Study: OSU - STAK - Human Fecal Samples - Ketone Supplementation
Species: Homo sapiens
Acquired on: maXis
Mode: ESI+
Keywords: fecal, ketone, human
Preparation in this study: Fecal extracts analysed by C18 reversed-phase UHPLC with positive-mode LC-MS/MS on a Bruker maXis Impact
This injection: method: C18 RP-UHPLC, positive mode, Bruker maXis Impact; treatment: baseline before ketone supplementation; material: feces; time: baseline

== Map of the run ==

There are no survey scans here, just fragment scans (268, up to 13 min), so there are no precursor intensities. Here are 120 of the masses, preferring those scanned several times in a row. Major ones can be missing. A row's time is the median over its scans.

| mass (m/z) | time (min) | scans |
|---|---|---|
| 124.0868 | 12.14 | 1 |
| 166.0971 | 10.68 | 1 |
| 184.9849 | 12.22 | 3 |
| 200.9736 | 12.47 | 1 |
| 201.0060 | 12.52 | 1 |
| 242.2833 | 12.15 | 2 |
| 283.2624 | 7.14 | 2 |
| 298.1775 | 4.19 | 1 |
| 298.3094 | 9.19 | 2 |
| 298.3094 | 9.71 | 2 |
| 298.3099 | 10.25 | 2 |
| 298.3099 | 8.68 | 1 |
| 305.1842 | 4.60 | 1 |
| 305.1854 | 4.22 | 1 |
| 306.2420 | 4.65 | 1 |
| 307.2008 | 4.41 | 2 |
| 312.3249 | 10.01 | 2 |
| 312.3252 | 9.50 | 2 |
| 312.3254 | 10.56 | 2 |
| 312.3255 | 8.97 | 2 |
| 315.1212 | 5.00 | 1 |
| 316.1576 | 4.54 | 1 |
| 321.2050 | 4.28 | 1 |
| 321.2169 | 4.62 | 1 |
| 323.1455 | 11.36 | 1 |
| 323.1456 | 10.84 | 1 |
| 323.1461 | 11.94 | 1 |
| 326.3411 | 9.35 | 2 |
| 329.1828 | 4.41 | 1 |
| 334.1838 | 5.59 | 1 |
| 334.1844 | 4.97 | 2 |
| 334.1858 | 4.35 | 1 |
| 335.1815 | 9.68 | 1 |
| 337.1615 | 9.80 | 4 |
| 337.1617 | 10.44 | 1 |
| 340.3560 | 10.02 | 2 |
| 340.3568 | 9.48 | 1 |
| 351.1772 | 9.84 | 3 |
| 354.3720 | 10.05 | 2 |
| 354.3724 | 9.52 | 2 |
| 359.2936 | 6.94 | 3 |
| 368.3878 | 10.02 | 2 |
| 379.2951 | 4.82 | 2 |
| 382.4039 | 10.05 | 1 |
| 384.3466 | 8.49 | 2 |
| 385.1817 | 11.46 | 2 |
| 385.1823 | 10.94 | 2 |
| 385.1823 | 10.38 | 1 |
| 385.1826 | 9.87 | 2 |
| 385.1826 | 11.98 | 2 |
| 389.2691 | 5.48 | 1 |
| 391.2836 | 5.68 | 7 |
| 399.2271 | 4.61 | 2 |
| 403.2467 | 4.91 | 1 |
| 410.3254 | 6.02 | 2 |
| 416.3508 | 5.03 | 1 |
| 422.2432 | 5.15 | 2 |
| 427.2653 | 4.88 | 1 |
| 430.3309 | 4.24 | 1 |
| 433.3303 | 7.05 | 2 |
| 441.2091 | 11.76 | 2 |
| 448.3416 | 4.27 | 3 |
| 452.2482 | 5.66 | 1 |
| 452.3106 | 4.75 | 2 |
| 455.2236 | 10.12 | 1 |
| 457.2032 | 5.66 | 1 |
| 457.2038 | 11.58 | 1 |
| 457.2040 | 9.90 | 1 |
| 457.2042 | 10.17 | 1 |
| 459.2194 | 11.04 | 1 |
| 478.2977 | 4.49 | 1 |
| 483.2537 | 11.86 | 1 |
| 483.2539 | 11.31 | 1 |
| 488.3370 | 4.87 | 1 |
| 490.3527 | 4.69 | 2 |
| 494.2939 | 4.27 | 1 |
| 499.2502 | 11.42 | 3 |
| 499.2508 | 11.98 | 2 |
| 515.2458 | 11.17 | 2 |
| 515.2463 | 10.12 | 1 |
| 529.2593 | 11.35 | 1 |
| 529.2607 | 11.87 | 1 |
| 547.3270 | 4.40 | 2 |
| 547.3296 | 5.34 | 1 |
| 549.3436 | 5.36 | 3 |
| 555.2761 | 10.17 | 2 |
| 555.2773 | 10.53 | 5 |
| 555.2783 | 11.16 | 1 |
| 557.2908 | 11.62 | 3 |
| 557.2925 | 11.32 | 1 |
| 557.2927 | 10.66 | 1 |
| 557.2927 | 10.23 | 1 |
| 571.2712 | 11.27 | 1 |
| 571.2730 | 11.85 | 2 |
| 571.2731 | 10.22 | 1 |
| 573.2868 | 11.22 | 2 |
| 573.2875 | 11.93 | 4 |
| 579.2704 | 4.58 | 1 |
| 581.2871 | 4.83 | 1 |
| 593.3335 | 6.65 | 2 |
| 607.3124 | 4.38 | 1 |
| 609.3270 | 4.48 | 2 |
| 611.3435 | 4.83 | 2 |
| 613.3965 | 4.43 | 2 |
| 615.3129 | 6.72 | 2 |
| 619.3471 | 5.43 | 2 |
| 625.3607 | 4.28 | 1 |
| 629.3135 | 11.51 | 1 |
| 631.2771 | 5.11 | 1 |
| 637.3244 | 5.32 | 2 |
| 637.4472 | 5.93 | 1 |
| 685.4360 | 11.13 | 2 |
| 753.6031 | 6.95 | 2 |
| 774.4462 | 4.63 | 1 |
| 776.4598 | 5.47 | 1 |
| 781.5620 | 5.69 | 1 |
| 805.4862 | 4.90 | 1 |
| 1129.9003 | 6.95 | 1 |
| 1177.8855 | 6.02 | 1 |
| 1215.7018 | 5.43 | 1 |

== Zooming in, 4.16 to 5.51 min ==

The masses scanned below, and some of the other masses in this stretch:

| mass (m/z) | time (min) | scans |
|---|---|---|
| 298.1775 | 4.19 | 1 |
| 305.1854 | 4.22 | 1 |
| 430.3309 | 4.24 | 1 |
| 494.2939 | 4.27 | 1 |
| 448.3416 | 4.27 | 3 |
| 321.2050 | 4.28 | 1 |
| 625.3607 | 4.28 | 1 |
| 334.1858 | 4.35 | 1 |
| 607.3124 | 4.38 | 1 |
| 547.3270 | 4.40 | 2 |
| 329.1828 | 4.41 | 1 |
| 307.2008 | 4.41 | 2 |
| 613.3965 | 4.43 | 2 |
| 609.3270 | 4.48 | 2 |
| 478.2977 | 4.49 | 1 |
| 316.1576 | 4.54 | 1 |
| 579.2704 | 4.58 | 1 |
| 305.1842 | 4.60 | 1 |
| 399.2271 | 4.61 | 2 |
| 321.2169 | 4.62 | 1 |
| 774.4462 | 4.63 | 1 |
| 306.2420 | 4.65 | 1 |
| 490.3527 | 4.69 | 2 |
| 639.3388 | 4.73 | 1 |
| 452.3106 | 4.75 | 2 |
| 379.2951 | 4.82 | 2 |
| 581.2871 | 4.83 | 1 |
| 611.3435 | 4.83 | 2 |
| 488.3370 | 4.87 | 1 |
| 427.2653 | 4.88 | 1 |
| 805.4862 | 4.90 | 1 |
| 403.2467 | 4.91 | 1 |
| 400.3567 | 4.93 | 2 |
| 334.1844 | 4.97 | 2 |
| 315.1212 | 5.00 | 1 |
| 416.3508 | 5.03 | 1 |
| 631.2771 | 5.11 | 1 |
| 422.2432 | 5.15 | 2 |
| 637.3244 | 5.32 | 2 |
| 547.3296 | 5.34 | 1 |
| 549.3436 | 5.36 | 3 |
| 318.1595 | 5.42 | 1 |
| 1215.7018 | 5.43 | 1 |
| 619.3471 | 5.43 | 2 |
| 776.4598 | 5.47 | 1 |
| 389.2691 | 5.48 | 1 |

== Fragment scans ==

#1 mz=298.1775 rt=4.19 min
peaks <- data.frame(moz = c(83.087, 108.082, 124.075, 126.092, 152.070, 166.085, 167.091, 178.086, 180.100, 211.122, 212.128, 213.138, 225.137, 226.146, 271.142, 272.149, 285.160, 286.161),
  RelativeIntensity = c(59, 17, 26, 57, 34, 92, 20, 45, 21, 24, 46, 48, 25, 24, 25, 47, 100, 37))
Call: No confident match or formula.

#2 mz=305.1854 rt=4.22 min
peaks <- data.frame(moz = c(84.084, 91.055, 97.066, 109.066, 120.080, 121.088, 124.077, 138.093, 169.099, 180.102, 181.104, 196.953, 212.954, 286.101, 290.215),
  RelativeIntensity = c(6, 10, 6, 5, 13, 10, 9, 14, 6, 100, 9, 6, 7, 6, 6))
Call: Ion C17H25N2O3+, likely [M+H]+ of C17H24N2O3; structure open. This scan alone may not settle the call. (p = 0.74)

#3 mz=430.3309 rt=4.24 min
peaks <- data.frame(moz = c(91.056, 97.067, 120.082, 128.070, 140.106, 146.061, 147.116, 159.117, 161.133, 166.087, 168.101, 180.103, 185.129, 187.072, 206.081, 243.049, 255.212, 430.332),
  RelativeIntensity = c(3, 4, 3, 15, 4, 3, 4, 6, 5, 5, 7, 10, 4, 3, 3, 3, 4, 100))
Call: Ion formula probably C27H44NO3+. (p = 0.80)

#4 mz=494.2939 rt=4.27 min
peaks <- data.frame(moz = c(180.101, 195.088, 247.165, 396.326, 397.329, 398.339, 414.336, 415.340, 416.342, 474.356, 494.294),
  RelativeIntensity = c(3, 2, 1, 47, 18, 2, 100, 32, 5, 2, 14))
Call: Assigned product ions: 414.336 C27H44NO2+, 396.326 C27H42NO+. Ion C27H44NO5S+, likely [M+H]+ of C27H43NO5S; structure open. (p = 0.81)

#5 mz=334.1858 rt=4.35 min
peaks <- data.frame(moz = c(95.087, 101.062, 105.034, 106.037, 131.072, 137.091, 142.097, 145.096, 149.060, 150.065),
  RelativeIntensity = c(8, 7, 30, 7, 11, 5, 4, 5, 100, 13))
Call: Candidate ion formulas, none certain: C15H28NO7+, score 0.27.

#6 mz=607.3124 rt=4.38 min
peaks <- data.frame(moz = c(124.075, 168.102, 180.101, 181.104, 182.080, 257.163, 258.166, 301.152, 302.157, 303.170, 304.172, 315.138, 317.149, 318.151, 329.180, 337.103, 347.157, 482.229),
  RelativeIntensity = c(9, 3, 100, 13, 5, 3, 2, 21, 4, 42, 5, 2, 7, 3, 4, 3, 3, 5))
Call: Fragment formulas: 482.229 C26H32N3O6+, 317.149 C17H21N2O4+, 303.170 C17H23N2O3+, 180.101 C10H14NO2+, 124.075 C7H10NO+. Ion C33H43N4O7+, likely [M+H]+ of C33H42N4O7; structure open. (p = 0.87) Class: Tetrapyrroles and derivatives.

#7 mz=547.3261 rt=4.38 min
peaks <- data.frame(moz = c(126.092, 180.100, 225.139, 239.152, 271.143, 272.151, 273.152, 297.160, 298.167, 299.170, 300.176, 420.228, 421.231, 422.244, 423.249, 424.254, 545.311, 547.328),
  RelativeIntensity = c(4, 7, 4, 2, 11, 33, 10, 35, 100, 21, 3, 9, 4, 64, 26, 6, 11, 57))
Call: Ion C32H43N4O4+, likely [M+H]+ of C32H42N4O4; structure open. This scan alone may not settle the call. (p = 0.73)

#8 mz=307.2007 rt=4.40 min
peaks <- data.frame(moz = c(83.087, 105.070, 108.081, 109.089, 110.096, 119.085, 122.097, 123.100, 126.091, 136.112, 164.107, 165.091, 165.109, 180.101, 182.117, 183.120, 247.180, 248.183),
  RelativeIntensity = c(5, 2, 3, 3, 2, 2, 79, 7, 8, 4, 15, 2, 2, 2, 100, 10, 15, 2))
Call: Losses from the precursor: C2H4O2 to 247.180. Ion formula probably C17H27N2O3+. (p = 0.51)

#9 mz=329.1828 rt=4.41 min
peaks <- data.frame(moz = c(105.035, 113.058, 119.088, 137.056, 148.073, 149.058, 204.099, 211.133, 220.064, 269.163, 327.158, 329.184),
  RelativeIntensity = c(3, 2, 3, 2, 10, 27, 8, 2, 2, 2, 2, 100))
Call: Ion formula probably C17H26N2NaO3+. This scan alone may not settle the call. (p = 0.81)

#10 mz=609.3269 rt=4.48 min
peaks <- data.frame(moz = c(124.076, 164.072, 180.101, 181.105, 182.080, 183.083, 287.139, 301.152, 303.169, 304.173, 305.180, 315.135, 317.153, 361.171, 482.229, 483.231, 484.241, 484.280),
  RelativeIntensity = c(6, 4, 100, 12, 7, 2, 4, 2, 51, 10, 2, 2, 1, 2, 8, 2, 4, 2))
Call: Assigned product ions: 303.169 C17H23N2O3+, 180.101 C10H14NO2+. Ion C33H45N4O7+, likely [M+H]+ of C33H44N4O7; structure open. (p = 0.87) Class: Tetrapyrroles and derivatives.

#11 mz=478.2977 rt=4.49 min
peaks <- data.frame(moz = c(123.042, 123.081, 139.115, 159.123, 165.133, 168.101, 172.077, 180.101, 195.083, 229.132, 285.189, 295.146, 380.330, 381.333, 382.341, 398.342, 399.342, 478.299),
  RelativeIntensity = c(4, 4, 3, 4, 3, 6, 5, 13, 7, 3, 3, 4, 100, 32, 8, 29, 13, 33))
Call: Losses from the precursor: SO3 to 398.342. Ion formula probably C27H44NO4S+. (p = 0.63) Class: Steroids and steroid derivatives.

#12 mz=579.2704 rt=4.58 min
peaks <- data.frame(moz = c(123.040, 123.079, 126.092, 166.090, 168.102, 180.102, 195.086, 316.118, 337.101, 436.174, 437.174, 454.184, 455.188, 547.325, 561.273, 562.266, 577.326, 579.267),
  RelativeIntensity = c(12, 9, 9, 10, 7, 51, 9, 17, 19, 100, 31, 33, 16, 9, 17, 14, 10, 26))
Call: Low-mass fragments fit 126.092 C7H12NO+.

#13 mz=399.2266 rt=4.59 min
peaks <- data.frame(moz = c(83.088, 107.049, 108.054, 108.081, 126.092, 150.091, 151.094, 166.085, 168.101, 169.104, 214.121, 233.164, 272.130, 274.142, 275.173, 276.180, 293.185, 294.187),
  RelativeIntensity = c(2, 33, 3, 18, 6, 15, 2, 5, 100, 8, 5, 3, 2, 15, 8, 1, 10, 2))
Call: Ion C23H31N2O4+, likely [M+H]+ of C23H30N2O4; structure open. (p = 0.85)

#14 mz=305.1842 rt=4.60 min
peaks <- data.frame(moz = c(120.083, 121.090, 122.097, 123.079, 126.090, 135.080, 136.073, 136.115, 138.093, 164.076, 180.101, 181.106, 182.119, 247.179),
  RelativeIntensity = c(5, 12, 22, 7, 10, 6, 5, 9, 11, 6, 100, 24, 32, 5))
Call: Low-mass fragments fit 135.080 C9H11O+, 122.097 C8H12N+.

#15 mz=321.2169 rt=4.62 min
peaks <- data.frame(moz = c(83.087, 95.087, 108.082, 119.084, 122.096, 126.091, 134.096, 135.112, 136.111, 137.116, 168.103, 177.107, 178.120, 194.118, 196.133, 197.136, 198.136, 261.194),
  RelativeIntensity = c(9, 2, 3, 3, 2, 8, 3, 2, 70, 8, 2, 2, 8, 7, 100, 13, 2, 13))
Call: Peaks explained: 196.133 C11H18NO2+, 136.111 C9H14N+. Ion formula probably C18H29N2O3+. (p = 0.81)

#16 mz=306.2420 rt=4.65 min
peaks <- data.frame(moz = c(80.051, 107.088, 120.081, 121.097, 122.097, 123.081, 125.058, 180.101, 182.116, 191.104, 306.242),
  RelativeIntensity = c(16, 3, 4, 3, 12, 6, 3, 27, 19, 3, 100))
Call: The ion is C19H32NO2+. This scan alone may not settle the call.

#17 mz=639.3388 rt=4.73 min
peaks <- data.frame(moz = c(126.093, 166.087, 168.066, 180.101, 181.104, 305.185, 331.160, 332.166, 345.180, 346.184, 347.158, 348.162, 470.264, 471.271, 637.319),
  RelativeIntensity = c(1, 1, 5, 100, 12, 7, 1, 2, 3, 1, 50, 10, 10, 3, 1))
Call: Fragment formulas: 470.264 C26H36N3O5+, 347.158 C18H23N2O5+, 305.185 C17H25N2O3+, 180.101 C10H14NO2+, 168.066 C8H10NO3+. Ion C34H47N4O8+, likely [M+H]+ of C34H46N4O8; structure open. (p = 0.77) Class: Tetrapyrroles and derivatives.

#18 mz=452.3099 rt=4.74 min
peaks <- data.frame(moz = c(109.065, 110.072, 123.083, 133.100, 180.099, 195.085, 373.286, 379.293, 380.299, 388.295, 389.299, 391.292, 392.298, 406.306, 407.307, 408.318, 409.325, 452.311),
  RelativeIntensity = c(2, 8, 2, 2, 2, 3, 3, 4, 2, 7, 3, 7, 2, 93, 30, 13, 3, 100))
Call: Losses from the precursor: CH2O2 to 406.306. Ion C24H42N3O5+, likely [M+H]+ of C24H41N3O5; structure open. (p = 0.78).
Ranked candidates for C24H41N3O5 [M+H]+:
  O=C(O)CCCCCCCCCCCCCCCCC(=O)NC(Cc1cnc[nH]1)C(=O)O (in silico) (0.17)
  not listed (0.83)

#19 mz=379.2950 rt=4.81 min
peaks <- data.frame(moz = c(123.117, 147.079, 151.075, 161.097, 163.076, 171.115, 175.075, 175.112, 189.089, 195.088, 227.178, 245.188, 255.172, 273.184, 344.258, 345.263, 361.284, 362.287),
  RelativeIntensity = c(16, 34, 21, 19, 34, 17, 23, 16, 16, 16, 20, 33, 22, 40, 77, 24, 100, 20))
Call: Losses from the precursor: H2O to 361.284, H2O + NH3 to 344.258. Ion formula probably C22H39N2O3+. This scan alone may not settle the call. (p = 0.73)

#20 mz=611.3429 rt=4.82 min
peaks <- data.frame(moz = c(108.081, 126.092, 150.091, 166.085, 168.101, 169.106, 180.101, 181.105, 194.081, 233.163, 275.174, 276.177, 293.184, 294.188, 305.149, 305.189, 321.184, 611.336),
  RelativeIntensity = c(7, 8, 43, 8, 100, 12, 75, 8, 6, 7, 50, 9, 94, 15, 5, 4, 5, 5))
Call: Ion formula probably C33H47N4O7+. (p = 0.85) Class: Tetrapyrroles and derivatives.

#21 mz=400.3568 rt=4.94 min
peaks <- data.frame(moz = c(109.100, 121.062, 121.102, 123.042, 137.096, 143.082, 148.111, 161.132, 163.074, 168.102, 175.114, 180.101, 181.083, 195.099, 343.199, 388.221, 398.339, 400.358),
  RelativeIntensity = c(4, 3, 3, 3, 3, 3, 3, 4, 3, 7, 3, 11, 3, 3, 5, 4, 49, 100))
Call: Ion formula probably C27H46NO+.

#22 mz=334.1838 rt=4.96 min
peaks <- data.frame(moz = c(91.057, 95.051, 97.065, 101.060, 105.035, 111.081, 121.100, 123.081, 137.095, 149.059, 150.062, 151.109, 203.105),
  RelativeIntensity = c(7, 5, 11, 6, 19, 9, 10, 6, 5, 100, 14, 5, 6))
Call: Low-mass fragments fit 123.081 C8H11O+, 121.100 C9H13+, 111.081 C7H11O+, 101.060 C5H9O2+, 97.065 C6H9O+.

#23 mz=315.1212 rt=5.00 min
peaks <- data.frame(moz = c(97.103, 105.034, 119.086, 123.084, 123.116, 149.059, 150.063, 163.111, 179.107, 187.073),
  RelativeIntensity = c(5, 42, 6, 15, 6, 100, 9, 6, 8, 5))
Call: [M+H]+ of C18H18O5; best candidate, uncertain: Diethylene glycol dibenzoate, O=C(OCCOCCOC(=O)c1ccccc1)c1ccccc1. This scan alone may not settle the call. (p = 0.65).
Ranked candidates for C18H18O5 [M+H]+:
  Diethylene glycol dibenzoate, O=C(OCCOCCOC(=O)c1ccccc1)c1ccccc1 (0.65)
  not listed (0.35)

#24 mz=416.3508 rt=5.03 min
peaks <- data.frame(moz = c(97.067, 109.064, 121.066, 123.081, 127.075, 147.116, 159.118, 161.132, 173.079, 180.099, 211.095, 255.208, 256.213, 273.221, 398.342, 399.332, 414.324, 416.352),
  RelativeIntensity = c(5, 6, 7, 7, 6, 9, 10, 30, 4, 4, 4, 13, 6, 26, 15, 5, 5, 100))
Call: Losses from the precursor: H2O to 398.342. [M+H]+ of C27H45NO2; best candidate, uncertain: Tomatidine, CC1CCC2(NC1)OC1CC3C4CCC5CC(O)CCC5(C)C4CCC3(C)C1C2C. (p = 0.58). Class: Steroids and steroid derivatives.
Ranked candidates for C27H45NO2 [M+H]+:
  Tomatidine, CC1CCC2(NC1)OC1CC3C4CCC5CC(O)CCC5(C)C4CCC3(C)C1C2C (0.58)
  C=C(CN)CCC1OC2CC3C4CCC5CC(O)CCC5(C)C4CCC3(C)C2C1C (0.08)
  not listed (0.34)

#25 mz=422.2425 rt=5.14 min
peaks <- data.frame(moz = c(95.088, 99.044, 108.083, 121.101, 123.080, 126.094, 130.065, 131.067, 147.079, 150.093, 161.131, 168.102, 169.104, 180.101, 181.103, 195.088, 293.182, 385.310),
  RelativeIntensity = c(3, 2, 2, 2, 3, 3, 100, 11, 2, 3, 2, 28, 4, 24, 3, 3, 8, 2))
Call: Peaks explained: 168.102 C9H14NO2+, 130.065 C9H8N+. Ion C25H32N3O3+, likely [M+H]+ of C25H31N3O3; structure open. (p = 0.89)

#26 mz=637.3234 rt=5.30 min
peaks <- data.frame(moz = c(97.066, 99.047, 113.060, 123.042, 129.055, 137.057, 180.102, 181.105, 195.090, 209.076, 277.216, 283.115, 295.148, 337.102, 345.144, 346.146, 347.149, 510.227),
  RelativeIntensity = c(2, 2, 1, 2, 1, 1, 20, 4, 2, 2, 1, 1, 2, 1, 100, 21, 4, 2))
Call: Ion formula probably C34H45N4O8+. (p = 0.64)

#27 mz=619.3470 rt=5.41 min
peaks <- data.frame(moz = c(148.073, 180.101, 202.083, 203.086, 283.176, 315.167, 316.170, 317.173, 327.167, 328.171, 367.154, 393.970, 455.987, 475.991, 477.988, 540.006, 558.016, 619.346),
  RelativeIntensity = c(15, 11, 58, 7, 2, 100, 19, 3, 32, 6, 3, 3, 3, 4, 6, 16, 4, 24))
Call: [M+Na]+ of C33H48N4O6, probably Stercobilinogen, CCC1C(=O)NC(Cc2[nH]c(Cc3[nH]c(CC4NC(=O)C(C)C4CC)c(C)c3CCC(=O)O)c(CCC(=O)O)c2C)C1C. (p = 0.71).
Ranked candidates for C33H48N4O6 [M+Na]+:
  Stercobilinogen, CCC1C(=O)NC(Cc2[nH]c(Cc3[nH]c(CC4NC(=O)C(C)C4CC)c(C)c3CCC(=O)O)c(CCC(=O)O)c2C)C1C (0.71)
  not listed (0.29)

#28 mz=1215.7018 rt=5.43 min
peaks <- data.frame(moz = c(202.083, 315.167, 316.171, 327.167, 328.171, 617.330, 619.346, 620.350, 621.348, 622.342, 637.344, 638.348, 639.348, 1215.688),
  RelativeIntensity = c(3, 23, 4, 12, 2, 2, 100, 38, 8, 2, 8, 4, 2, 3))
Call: Elutes with scan 27, and the two masses fit one molecule, C33H48N4O6, as [M+Na]+ there and [2M+Na]+ here. So this ion is probably C66H96N8NaO12+.

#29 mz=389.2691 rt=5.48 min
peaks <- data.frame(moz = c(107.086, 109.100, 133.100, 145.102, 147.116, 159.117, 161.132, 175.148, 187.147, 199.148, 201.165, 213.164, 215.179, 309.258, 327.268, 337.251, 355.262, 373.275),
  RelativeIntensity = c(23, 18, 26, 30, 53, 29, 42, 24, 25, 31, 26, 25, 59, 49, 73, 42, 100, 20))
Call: Ion formula probably C24H37O4+. (p = 0.74)

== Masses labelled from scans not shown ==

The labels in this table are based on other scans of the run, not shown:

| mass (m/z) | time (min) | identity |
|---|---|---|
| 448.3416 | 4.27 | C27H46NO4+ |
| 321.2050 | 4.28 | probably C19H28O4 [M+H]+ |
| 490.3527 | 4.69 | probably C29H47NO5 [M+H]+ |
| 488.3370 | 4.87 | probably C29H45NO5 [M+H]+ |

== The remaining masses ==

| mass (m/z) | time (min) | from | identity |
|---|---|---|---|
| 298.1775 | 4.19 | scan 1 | unknown |
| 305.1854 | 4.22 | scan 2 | probably C17H24N2O3 [M+H]+ |
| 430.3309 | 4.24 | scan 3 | tentatively C27H44NO3+ |
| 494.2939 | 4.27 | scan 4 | probably C27H43NO5S [M+H]+ |
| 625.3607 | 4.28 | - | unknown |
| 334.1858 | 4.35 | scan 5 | unknown |
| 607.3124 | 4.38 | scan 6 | probably C33H42N4O7 [M+H]+ |
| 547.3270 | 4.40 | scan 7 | probably C32H42N4O4 [M+H]+ |
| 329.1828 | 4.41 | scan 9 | tentatively C17H26N2NaO3+ |
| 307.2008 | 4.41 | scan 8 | tentatively C17H27N2O3+ |
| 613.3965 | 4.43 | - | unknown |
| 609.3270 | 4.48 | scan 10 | probably C33H44N4O7 [M+H]+ |
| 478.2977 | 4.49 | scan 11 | tentatively C27H44NO4S+ |
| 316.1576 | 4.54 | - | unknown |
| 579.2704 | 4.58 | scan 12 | unknown |
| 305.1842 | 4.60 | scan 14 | unknown |
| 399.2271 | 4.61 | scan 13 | probably C23H30N2O4 [M+H]+ |
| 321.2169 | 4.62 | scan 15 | tentatively C18H29N2O3+ |
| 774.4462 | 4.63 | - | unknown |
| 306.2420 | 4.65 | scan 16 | probably C19H32NO2+ |
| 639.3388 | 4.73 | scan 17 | probably C34H46N4O8 [M+H]+ |
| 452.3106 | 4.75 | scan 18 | probably C24H41N3O5 [M+H]+ |
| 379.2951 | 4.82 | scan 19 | tentatively C22H39N2O3+ |
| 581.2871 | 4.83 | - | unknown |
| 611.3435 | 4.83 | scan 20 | tentatively C33H47N4O7+ |
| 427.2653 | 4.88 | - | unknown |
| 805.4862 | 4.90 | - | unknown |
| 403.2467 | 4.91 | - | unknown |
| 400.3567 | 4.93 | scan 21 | tentatively C27H46NO+ |
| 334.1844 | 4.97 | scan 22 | unknown |
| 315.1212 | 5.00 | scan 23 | tentatively Diethylene glycol dibenzoate, C18H18O5 [M+H]+, usually a lab contaminant |
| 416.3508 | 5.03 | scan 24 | tentatively Tomatidine, C27H45NO2 [M+H]+ |
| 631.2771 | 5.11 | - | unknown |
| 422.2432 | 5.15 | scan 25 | probably C25H31N3O3 [M+H]+ |
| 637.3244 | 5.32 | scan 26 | tentatively C34H45N4O8+ |
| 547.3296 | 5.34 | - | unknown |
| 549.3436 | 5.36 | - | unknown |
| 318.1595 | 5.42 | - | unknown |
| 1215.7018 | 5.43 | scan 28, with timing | probably [2M+Na]+ of the molecule that gives 619.3471 (likely Stercobilinogen) |
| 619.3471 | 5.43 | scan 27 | likely Stercobilinogen, C33H48N4O6 [M+Na]+ |
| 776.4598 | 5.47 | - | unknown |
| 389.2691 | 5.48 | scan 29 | tentatively C24H37O4+ |

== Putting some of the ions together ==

- At 5.43 min, 2 masses probably come from one molecule, likely Stercobilinogen (C33H48N4O6): 619.3471 [M+Na]+ and 1215.7018 [2M+Na]+.